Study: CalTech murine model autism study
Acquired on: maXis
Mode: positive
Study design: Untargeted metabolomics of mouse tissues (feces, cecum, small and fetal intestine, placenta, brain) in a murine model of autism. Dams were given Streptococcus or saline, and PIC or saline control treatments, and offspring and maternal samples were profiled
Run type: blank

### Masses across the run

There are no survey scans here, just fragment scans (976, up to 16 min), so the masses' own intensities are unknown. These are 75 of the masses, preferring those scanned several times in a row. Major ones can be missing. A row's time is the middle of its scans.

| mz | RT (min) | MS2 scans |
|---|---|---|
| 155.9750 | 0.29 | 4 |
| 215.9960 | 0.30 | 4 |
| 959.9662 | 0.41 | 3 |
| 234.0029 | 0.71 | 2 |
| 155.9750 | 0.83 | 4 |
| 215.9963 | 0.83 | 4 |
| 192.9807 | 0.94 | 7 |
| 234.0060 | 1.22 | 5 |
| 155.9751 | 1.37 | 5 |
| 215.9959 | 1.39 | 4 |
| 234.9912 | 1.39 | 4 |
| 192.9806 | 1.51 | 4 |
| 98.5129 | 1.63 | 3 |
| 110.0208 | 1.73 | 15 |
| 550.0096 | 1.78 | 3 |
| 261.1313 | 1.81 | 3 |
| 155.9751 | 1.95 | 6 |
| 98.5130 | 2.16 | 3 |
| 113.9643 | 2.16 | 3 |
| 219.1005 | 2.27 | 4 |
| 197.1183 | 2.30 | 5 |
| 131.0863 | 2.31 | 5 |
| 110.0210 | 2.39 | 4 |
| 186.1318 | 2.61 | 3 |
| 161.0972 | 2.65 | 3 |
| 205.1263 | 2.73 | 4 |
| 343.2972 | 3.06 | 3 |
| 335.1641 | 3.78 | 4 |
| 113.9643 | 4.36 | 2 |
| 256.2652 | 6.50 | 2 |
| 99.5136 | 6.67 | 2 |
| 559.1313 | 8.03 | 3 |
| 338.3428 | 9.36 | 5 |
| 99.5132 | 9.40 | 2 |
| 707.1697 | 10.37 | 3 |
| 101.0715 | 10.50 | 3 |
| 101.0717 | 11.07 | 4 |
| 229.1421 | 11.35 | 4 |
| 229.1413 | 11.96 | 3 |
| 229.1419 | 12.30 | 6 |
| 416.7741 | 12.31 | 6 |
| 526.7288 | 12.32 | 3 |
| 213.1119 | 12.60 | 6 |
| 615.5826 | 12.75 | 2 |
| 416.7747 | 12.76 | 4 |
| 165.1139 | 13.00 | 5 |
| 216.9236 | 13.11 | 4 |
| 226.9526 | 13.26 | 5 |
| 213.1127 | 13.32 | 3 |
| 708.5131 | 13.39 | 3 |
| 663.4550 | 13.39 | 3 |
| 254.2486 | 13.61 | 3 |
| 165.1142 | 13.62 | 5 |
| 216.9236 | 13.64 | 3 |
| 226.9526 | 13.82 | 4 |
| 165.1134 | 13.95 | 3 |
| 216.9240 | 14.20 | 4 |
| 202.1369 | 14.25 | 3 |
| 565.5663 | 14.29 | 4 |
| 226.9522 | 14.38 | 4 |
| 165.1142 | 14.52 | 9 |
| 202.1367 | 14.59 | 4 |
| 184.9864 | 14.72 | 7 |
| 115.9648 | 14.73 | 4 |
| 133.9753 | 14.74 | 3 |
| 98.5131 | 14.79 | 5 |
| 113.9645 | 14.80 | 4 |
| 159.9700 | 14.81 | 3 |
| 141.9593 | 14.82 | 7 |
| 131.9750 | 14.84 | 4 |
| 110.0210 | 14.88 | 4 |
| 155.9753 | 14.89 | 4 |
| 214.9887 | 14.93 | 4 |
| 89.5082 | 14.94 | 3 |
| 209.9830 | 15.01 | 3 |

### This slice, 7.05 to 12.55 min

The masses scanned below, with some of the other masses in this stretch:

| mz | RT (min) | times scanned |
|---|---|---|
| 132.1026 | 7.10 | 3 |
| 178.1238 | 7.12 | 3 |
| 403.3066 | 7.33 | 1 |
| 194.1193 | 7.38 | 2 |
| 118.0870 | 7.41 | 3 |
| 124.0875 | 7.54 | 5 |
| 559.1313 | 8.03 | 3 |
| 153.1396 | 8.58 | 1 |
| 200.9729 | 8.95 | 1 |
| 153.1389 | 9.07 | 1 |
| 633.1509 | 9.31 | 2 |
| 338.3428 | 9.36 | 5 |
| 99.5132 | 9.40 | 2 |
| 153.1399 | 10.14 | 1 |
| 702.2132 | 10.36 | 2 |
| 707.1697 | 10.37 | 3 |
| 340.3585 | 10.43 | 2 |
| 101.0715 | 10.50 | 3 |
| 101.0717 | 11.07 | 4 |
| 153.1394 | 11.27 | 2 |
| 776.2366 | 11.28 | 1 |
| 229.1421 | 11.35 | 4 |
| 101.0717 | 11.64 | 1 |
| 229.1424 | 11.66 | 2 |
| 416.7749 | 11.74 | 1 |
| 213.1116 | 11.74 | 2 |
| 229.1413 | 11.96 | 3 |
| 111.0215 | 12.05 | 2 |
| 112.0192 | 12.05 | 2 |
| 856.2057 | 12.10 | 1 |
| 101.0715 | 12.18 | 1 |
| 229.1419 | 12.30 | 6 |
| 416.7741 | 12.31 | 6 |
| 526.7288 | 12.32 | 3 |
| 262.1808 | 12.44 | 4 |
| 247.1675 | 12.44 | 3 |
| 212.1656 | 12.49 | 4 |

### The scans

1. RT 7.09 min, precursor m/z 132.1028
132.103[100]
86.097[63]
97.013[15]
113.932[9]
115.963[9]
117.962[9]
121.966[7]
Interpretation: [M+H]+ of C6H13NO2; a weak lead is Leucine, CC(C)CC(N)C(=O)O or something close to it. Confidence 0.51. Class: Carboxylic acids and derivatives.
Fragment ions: 132.103 = precursor; 86.097 = C5H12N+

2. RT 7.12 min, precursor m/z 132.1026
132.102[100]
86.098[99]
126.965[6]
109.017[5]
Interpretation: Ion formula probably C6H14NO2+. A better scan would help confirm this.

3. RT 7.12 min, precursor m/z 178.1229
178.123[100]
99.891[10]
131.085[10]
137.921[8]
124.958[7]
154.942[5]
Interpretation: Ion formula probably C11H16NO+.

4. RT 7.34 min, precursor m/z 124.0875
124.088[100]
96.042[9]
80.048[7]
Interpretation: Likely formula C6H9N3 ([M+H]+, ion C6H10N3+).

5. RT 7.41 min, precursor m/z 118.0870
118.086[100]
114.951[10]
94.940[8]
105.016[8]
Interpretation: Ion formula probably C5H12NO2+.

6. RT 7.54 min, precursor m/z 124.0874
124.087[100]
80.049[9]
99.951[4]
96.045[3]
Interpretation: Likely formula C6H9N3 ([M+H]+, ion C6H10N3+). Confidence 0.89.
Fragment ions: 124.087 = precursor; 80.049 = C5H6N+

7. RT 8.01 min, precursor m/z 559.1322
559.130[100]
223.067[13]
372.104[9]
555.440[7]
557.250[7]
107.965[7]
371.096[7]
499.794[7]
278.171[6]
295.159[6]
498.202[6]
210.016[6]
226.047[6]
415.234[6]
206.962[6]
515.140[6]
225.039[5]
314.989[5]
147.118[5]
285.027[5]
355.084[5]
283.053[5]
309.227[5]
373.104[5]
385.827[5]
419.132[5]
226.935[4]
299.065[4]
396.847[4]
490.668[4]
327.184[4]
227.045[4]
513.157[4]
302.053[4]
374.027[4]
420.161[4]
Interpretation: Mass differences fit CO2 to 515.140. No confident formula. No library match.

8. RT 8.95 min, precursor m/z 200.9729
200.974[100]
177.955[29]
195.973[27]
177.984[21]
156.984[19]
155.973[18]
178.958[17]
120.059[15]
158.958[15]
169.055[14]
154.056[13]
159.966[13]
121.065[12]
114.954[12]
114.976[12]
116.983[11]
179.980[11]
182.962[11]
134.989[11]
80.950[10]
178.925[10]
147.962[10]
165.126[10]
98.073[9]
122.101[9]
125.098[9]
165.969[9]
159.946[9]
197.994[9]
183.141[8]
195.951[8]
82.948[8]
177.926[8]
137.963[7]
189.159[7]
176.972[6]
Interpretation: Mass differences fit H2O to 182.962, CO2 to 156.984. No confident formula. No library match.

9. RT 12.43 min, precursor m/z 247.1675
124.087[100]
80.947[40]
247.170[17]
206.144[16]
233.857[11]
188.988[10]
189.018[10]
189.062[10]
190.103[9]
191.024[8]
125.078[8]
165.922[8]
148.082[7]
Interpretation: Ion formula probably C12H19N6+. A better scan would help confirm this. Confidence 0.88.
Fragment ions: 124.087 = C6H10N3+

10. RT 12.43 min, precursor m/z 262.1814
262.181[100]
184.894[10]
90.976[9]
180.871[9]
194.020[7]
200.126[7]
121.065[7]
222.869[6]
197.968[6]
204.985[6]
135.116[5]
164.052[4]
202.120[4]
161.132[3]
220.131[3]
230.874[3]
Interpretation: Ion formula probably C16H24NO2+. A better scan would help confirm this.

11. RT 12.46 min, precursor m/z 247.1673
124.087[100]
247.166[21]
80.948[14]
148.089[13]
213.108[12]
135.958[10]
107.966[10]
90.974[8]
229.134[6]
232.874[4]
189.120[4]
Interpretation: Ion formula probably C12H19N6+. A better scan would help confirm this. Confidence 0.89.
Fragment ions: 247.166 = precursor; 124.087 = C6H10N3+

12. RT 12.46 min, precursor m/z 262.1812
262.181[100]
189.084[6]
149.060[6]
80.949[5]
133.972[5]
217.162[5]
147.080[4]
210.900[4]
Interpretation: Ion formula probably C16H24NO2+. A better scan would help confirm this.

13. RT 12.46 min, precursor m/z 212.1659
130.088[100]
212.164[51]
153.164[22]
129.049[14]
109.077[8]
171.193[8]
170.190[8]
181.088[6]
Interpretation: Ion formula C12H22NO2+; adduct and structure open. A better scan would help confirm this.

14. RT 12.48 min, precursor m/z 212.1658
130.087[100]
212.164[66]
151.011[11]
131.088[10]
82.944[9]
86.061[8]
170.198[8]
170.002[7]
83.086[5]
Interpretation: Likely formula C12H21NO2 ([M+H]+, ion C12H22NO2+). Confidence 0.83.
Chance of each structure for C12H21NO2 [M+H]+: 1-(cyclohexylamino)cyclopentane-1-carboxylic acid, O=C(O)C1(NC2CCCCC2)CCCC1 0.14; cyclohexyl piperidine-2-carboxylate, O=C(OC1CCCCC1)C1CCCCN1 0.04; cyclohexyl piperidine-1-carboxylate, O=C(OC1CCCCC1)N1CCCCC1 0.04; other 0.78
Fragment ions: 212.164 = precursor; 130.087 = C6H12NO2+; 86.061 = C4H8NO+; 83.086 = C6H11+

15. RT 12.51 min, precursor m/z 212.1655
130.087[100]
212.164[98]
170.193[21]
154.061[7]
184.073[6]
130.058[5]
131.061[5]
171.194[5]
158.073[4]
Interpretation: Likely formula C12H21NO2 ([M+H]+, ion C12H22NO2+). A better scan would help confirm this. Confidence 0.80.
Chance of each structure for C12H21NO2 [M+H]+: 1-(cyclohexylamino)cyclopentane-1-carboxylic acid, O=C(O)C1(NC2CCCCC2)CCCC1 0.13; cyclohexyl piperidine-2-carboxylate, O=C(OC1CCCCC1)C1CCCCN1 0.04; cyclohexyl piperidine-1-carboxylate, O=C(OC1CCCCC1)N1CCCCC1 0.03; other 0.80
Fragment ions: 212.164 = precursor; 130.087 = C6H12NO2+

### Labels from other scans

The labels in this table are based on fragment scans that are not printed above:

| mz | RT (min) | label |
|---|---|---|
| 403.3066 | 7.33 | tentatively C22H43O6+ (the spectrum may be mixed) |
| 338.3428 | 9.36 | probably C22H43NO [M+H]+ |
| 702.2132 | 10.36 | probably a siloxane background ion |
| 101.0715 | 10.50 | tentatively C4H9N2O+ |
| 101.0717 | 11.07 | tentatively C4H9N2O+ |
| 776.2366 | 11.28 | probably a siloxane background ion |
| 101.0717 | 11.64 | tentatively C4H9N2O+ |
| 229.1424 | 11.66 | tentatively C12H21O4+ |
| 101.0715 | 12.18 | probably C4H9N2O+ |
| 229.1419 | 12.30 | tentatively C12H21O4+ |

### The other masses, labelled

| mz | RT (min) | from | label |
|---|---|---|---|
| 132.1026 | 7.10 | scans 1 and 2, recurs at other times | tentatively Leucine or an isomer, C6H13NO2 [M+H]+ (perhaps background, or a peak's tail) |
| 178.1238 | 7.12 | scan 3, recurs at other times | tentatively C11H16NO+ (perhaps background, or a peak's tail) |
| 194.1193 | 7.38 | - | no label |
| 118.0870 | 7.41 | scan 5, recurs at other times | tentatively C5H12NO2+ (perhaps background, or a peak's tail) |
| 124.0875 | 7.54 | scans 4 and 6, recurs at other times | probably C6H9N3 [M+H]+ (perhaps background, or a peak's tail) |
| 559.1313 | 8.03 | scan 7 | no label |
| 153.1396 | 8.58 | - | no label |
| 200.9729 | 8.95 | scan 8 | no label |
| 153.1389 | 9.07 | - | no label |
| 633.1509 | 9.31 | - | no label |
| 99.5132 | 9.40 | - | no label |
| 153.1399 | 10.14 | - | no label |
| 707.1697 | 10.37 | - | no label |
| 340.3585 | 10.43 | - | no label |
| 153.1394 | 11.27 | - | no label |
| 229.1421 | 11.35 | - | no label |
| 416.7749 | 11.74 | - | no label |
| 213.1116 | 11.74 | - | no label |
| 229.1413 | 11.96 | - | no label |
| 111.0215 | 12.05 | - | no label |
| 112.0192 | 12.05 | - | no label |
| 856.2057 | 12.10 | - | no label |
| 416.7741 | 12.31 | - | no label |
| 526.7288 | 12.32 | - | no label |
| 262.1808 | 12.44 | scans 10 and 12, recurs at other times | tentatively C16H24NO2+ (perhaps background, or a peak's tail) |
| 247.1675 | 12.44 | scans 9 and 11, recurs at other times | tentatively C12H19N6+ (perhaps background, or a peak's tail) |
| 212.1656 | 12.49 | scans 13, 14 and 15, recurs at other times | probably C12H21NO2 [M+H]+ (perhaps background, or a peak's tail) |